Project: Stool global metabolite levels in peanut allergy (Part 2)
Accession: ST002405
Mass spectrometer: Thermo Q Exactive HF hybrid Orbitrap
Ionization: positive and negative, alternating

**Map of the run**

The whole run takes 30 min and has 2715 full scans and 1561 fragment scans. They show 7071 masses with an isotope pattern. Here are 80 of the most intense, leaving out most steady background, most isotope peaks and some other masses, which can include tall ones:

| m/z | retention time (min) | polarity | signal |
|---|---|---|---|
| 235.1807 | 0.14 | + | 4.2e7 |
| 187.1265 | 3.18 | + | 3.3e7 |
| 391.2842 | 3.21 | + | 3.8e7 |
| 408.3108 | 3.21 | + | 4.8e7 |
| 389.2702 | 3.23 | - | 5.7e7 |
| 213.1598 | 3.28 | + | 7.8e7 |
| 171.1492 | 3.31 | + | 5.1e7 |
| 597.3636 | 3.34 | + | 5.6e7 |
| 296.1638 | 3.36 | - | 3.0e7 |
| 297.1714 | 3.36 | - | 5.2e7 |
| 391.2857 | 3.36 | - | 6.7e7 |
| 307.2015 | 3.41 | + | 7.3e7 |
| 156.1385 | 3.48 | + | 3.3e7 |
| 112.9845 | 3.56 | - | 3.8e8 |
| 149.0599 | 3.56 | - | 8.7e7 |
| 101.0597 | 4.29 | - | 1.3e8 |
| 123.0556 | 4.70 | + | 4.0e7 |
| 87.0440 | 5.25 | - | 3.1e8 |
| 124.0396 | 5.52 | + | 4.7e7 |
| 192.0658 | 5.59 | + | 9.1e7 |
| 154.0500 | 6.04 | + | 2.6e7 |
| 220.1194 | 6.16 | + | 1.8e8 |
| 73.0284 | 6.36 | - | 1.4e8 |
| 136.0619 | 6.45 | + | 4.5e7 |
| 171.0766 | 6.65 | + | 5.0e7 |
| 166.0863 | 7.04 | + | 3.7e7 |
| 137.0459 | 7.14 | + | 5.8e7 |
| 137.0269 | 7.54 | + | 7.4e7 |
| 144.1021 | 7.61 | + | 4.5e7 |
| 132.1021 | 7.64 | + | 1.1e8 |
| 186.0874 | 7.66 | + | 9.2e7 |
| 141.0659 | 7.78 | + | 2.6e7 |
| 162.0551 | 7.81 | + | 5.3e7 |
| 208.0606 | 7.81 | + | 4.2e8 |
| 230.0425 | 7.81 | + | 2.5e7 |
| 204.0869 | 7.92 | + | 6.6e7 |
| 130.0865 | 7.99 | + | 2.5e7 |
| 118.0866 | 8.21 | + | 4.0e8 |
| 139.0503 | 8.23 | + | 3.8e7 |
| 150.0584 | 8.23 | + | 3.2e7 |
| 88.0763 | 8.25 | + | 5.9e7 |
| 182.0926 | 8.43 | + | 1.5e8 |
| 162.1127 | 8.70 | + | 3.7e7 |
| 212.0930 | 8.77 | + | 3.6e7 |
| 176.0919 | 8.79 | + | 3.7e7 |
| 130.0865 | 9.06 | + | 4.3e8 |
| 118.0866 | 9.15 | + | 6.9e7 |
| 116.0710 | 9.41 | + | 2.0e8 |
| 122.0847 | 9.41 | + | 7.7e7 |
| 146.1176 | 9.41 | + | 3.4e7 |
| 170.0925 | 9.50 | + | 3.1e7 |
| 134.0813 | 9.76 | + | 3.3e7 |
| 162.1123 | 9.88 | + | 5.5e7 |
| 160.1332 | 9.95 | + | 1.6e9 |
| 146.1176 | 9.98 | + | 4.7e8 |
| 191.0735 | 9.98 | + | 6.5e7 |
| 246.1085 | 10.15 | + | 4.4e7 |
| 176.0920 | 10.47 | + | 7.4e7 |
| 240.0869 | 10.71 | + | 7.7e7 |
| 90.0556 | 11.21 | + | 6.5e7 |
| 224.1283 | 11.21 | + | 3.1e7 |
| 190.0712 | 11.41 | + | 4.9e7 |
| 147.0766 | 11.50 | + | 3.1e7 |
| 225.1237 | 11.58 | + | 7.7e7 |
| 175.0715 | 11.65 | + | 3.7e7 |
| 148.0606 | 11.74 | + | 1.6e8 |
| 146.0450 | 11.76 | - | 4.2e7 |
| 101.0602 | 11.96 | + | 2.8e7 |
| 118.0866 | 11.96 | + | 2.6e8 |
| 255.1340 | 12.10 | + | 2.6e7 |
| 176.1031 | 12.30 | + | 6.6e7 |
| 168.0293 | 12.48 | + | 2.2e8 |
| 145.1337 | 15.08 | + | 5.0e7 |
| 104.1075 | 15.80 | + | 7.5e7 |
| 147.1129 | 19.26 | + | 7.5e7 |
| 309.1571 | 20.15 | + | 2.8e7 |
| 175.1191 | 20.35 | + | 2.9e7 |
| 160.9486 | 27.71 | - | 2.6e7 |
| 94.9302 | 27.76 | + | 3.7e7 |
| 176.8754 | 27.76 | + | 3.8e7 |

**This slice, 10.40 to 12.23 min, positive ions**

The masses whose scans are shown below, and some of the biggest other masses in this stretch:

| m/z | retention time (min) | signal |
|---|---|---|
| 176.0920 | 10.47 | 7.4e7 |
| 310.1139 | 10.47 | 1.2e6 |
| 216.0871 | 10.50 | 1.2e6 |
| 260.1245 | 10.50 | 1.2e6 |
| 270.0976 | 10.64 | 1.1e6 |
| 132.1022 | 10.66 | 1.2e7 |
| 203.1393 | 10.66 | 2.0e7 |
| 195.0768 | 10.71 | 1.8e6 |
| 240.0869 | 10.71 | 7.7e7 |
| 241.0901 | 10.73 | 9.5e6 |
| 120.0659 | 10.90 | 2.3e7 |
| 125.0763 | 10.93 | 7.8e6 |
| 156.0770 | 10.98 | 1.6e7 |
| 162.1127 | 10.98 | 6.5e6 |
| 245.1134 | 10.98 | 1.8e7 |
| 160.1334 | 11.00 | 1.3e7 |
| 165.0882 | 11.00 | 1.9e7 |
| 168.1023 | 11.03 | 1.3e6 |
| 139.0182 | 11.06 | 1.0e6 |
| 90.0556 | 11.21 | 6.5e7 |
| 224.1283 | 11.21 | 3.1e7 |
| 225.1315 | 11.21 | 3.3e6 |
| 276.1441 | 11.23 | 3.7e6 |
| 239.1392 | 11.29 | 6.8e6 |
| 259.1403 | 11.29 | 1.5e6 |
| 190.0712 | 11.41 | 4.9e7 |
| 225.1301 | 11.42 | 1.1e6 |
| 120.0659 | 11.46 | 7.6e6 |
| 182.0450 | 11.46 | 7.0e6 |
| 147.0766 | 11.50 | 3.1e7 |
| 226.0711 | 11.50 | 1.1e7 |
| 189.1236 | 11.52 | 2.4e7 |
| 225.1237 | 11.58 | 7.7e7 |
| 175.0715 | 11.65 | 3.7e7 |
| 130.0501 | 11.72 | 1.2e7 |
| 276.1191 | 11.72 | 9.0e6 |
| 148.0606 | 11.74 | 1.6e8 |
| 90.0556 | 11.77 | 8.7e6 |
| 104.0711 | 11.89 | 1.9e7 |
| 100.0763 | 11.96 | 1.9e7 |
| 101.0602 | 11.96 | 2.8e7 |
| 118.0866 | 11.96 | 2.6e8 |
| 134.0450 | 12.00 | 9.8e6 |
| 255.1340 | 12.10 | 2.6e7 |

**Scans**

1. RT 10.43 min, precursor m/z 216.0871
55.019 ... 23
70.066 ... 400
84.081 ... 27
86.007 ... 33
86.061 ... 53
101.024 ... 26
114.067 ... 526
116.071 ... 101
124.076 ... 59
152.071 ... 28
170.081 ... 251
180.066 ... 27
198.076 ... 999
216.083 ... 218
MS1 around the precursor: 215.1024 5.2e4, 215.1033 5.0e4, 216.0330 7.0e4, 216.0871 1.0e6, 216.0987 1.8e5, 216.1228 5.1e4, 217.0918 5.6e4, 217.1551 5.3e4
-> [M+H]+ of C9H13NO5, probably Succinyl-L-proline, O=C(O)CCC(=O)N1CCCC1C(=O)O. Estimated probability 0.74. Likely class: Carboxylic acids and derivatives.
Structure candidates for C9H13NO5 [M+H]+, most likely first:
Succinyl-L-proline, O=C(O)CCC(=O)N1CCCC1C(=O)O 74%
none of these 26%
Fragment ions:
198.076: C9H12NO4+
170.081: C8H12NO3+
124.076: C7H10NO+
86.061: C4H8NO+
70.066: C4H8N+ pyrrolinium (proline/pyrrolidine immonium)

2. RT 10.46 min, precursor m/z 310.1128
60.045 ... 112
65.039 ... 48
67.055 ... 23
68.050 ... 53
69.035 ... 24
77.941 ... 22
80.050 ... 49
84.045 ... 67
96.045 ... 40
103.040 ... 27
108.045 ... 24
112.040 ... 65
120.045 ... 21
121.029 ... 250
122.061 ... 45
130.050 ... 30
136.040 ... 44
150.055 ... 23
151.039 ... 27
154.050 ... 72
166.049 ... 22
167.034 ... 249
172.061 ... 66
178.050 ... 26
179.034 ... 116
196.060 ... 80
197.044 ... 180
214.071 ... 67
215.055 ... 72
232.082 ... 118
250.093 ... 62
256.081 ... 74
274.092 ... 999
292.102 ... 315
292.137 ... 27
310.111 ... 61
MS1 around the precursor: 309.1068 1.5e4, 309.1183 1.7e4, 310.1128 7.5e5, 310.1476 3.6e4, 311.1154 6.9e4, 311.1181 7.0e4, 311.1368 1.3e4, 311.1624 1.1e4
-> Putatively N-acetylneuraminate (C11H19NO9, [M+H]+): CC(=O)NC1C(O)CC(O)(C(=O)O)OC1C(O)C(O)CO The isomer Aceneuramic acid (CC(=O)NC(C(O)CC(=O)C(=O)O)C(O)C(O)C(O)CO) fits about as well.
Fragment ions:
310.111: precursor
292.102: C11H18NO8+
274.092: C11H16NO7+
256.081: C11H14NO6+
250.093: C9H16NO7+
232.082: C9H14NO6+
215.055: C9H11O6+
214.071: C9H12NO5+
197.044: C9H9O5+
196.060: C9H10NO4+
179.034: C9H7O4+
178.050: C9H8NO3+
172.061: C7H10NO4+
167.034: C8H7O4+
166.049: C8H8NO3+
154.050: C7H8NO3+
151.039: C8H7O3+
150.055: C8H8NO2+
136.040: C7H6NO2+
130.050: C5H8NO3+
122.061: C7H8NO+
121.029: C7H5O2+
120.045: C7H6NO+
112.040: C5H6NO2+
108.045: C6H6NO+
103.040: C4H7O3+
96.045: C5H6NO+
84.045: C4H6NO+
68.050: C4H6N+
60.045: C2H6NO+

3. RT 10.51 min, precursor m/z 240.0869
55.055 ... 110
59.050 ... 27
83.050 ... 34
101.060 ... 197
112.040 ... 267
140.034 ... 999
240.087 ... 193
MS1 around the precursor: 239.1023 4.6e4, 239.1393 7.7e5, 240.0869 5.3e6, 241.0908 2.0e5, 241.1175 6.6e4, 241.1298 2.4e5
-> Ion formula C11H14NO5+; adduct and structure open. Estimated probability 1.00. Likely class: Pyridines and derivatives.
Fragment ions:
240.087: precursor
140.034: C6H6NO3+
112.040: C5H6NO2+
101.060: C5H9O2+
55.055: C4H7+

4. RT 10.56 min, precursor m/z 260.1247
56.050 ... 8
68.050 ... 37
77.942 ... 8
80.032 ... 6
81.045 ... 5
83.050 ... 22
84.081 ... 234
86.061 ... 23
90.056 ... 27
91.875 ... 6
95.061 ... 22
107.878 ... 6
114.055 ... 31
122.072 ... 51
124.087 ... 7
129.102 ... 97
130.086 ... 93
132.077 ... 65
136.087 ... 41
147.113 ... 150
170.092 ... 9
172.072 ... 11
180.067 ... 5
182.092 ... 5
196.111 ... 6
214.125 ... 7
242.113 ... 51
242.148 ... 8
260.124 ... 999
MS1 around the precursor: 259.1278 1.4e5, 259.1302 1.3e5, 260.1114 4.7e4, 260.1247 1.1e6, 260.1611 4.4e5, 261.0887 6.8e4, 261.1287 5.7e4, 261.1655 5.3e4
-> Ion C10H18N3O5+, likely [M+H]+ of C10H17N3O5; structure open. A better scan would help confirm this. Estimated probability 0.71.
Fragment ions:
260.124: precursor
242.113: C10H16N3O4+
172.072: C6H10N3O3+
147.113: C6H15N2O2+
136.087: C7H10N3+
132.077: C4H10N3O2+
130.086: C6H12NO2+
129.102: C6H13N2O+
122.072: C6H8N3+
114.055: C5H8NO2+
95.061: C5H7N2+
90.056: C3H8NO2+
86.061: C4H8NO+
84.081: C5H10N+
83.050: C5H7O+
68.050: C4H6N+

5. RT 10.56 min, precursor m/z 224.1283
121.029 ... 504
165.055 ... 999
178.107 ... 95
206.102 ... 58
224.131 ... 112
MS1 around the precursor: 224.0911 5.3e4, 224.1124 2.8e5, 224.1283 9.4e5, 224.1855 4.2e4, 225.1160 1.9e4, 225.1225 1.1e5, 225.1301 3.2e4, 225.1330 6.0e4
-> Ion formula C12H18NO3+; adduct and structure open. Estimated probability 0.99. Likely class: Benzene and substituted derivatives.
Fragment ions:
224.131: precursor
165.055: C9H9O3+
121.029: C7H5O2+

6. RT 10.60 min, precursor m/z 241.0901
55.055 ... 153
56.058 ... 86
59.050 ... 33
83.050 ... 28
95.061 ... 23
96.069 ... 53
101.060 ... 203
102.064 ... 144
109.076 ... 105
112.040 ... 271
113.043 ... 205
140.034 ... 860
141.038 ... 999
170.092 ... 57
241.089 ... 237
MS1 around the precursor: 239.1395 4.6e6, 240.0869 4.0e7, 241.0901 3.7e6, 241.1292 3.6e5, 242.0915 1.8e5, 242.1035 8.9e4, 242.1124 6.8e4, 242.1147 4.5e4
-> Ion C11H14NO5+, likely [M+H]+ of C11H13NO5; structure open. Estimated probability 0.88. Likely class: Pyridines and derivatives. What was isolated is the M+1 isotope of that ion.

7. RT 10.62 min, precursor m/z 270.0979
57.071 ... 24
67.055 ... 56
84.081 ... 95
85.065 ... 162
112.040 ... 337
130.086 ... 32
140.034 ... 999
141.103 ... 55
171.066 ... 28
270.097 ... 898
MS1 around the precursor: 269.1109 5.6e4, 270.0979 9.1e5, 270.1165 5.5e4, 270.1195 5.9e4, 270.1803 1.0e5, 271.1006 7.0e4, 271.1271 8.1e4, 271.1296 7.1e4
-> Ion formula probably C12H16NO6+. Estimated probability 0.62.
Fragment ions:
270.097: precursor
140.034: C6H6NO3+
112.040: C5H6NO2+
85.065: C5H9O+
84.081: C5H10N+
67.055: C5H7+

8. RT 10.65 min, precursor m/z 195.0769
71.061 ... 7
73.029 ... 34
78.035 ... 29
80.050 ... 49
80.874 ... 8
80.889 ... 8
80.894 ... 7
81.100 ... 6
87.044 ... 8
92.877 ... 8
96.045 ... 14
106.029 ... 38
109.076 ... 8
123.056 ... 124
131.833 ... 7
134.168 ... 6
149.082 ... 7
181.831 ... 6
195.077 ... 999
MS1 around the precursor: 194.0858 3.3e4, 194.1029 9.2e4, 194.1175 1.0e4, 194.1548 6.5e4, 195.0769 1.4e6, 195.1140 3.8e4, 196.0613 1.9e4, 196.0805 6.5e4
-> Ion C9H11N2O3+, likely [M]+ of C9H11N2O3; structure open. Estimated probability 0.75. Likely class: Pyridines and derivatives.
Structure candidates for C9H11N2O3 [M]+, most likely first:
3-(3-carbamoylpyridin-1-ium-1-yl)propanoic acid, NC(=O)c1ccc[n+](CCC(=O)O)c1 46%
none of these 54%
Fragment ions:
195.077: precursor
123.056: C6H7N2O+
109.076: C6H9N2+
106.029: C6H4NO+
96.045: C5H6NO+
87.044: C4H7O2+
80.050: C5H6N+
78.035: C5H4N+
73.029: C3H5O2+
71.061: C3H7N2+

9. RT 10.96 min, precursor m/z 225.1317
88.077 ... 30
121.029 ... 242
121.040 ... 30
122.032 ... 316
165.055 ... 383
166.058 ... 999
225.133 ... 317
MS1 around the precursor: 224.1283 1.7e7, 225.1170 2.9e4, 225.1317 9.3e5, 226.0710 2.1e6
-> Ion formula C12H18NO3+; adduct and structure open. What was isolated is the M+1 isotope of that ion.

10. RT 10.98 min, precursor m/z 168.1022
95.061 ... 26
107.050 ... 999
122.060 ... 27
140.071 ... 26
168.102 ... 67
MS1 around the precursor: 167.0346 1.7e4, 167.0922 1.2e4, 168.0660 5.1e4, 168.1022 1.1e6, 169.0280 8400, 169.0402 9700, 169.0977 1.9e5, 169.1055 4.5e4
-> Ion formula probably C9H14NO2+. Estimated probability 0.83.
Fragment ions:
168.102: precursor
107.050: C7H7O+

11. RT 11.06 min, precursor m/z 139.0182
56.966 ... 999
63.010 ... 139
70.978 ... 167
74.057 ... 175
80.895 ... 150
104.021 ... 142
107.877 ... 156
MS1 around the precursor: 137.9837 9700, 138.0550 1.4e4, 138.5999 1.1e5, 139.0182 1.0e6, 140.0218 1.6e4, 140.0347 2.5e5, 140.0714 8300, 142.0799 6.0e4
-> Reads as inorganic or metal-containing ion. Estimated probability 0.65.

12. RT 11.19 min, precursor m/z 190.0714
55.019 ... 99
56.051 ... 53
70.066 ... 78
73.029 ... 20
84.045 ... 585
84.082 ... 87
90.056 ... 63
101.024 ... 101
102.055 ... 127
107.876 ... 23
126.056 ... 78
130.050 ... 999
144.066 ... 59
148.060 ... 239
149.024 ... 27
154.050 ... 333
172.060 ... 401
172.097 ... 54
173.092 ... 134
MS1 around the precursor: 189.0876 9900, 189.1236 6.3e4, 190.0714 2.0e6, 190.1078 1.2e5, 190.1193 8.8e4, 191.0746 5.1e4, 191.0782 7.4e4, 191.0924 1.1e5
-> [M+H]+ of C7H11NO5, probably N-acetyl-dl-glutamic acid, CC(=O)NC(CCC(=O)O)C(=O)O. Estimated probability 0.82. Likely class: Carboxylic acids and derivatives.
Structure candidates for C7H11NO5 [M+H]+, most likely first:
N-acetyl-dl-glutamic acid, CC(=O)NC(CCC(=O)O)C(=O)O 82%
none of these 18%
Fragment ions:
172.060: C7H10NO4+
154.050: C7H8NO3+
148.060: C5H10NO4+
144.066: C6H10NO3+
130.050: C5H8NO3+ from *CC(NC(C)=O)C(=O)O
126.056: C6H8NO2+
102.055: C4H8NO2+
101.024: C4H5O3+
90.056: C3H8NO2+
84.082: C5H10N+
84.045: C4H6NO+
70.066: C4H8N+
56.051: C3H6N+
55.019: C3H3O+

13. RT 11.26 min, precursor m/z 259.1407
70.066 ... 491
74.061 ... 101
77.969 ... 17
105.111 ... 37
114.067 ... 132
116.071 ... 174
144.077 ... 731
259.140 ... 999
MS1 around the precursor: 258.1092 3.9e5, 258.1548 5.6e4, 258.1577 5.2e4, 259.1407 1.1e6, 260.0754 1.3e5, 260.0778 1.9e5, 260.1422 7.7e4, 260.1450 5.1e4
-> Ion C10H19N4O4+, likely [M+H]+ of C10H18N4O4; structure open. Estimated probability 0.82. Likely class: Carboxylic acids and derivatives.
Structure candidates for C10H18N4O4 [M+H]+, most likely first:
CC1(CO)NC(=NCCCC(N)C(=O)O)NC1=O 20%
NC(CCCN=C1NC(=O)C(CCO)N1)C(=O)O 8%
none of these 72%
Fragment ions:
259.140: precursor
144.077: C5H10N3O2+
116.071: C5H10NO2+
114.067: C4H8N3O+
74.061: C3H8NO+
70.066: C4H8N+

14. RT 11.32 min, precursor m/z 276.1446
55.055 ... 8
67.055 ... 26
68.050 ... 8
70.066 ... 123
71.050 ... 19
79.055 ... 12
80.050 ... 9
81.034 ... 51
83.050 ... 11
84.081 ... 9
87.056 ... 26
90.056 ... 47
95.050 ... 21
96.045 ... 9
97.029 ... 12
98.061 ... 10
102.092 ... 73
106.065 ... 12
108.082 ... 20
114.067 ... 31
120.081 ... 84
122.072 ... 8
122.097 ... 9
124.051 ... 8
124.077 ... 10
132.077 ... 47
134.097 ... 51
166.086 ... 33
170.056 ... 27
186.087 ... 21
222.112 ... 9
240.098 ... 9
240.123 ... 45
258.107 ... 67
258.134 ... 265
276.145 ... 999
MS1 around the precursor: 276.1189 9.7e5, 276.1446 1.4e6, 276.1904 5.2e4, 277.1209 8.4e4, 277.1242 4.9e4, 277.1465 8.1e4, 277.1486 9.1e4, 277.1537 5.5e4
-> Ion formula probably C12H22NO6+. Estimated probability 0.78.
Fragment ions:
276.145: precursor
258.134: C12H20NO5+
240.123: C12H18NO4+
166.086: C9H12NO2+
134.097: C9H12N+
120.081: C8H10N+
108.082: C7H10N+
106.065: C7H8N+
102.092: C5H12NO+
97.029: C5H5O2+
95.050: C6H7O+
90.056: C3H8NO2+
83.050: C5H7O+
81.034: C5H5O+
79.055: C6H7+
71.050: C4H7O+
70.066: C4H8N+
67.055: C5H7+

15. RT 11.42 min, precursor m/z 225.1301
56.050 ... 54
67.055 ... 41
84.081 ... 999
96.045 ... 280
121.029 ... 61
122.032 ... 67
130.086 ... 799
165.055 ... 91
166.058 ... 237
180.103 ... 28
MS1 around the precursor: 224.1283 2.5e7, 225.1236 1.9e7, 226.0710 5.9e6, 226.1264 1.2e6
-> No confident formula. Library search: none. The spectrum may be mixed.

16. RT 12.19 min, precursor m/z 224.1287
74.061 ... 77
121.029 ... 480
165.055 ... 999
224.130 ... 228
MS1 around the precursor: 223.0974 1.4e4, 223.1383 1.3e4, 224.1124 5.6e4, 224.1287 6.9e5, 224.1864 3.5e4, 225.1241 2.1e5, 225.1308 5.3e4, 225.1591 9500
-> Ion formula probably C12H18NO3+. Estimated probability 0.89. Likely class: Benzene and substituted derivatives.
Fragment ions:
224.130: precursor
165.055: C9H9O3+
121.029: C7H5O2+
74.061: C3H8NO+

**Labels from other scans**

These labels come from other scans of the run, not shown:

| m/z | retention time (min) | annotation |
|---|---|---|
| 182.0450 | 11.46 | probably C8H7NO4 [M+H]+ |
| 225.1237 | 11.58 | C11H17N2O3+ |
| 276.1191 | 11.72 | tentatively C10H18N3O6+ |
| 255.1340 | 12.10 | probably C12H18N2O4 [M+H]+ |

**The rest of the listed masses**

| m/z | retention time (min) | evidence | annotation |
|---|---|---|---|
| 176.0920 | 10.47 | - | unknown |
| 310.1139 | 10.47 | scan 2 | putatively N-acetylneuraminate or an isomer, C11H19NO9 [M+H]+ |
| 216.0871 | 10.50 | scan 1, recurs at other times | likely Succinyl-L-proline, C9H13NO5 [M+H]+ (perhaps background, or a peak's tail) |
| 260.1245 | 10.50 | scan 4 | probably C10H17N3O5 [M+H]+ |
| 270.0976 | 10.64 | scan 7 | tentatively C12H16NO6+ |
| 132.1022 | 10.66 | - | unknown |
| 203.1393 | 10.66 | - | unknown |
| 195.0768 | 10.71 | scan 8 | probably C9H11N2O3 [M]+ |
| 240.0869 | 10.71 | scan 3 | C11H14NO5+ |
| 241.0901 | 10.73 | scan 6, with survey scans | probably an isotope peak of 240.0869 |
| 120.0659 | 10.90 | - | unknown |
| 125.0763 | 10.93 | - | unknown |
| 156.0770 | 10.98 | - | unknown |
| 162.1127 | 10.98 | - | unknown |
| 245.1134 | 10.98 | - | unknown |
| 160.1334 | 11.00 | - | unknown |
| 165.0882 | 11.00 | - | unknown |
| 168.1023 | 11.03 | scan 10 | tentatively C9H14NO2+ |
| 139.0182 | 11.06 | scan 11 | probably an inorganic or metal-containing ion |
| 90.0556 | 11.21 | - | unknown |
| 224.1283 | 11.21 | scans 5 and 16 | C12H18NO3+ |
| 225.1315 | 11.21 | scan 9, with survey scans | probably an isotope peak of 224.1283 |
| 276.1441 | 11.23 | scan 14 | tentatively C12H22NO6+ |
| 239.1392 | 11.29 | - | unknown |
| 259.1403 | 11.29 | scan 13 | probably C10H18N4O4 [M+H]+ |
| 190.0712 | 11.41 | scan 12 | likely N-acetyl-dl-glutamic acid, C7H11NO5 [M+H]+ |
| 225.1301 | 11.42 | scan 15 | unknown |
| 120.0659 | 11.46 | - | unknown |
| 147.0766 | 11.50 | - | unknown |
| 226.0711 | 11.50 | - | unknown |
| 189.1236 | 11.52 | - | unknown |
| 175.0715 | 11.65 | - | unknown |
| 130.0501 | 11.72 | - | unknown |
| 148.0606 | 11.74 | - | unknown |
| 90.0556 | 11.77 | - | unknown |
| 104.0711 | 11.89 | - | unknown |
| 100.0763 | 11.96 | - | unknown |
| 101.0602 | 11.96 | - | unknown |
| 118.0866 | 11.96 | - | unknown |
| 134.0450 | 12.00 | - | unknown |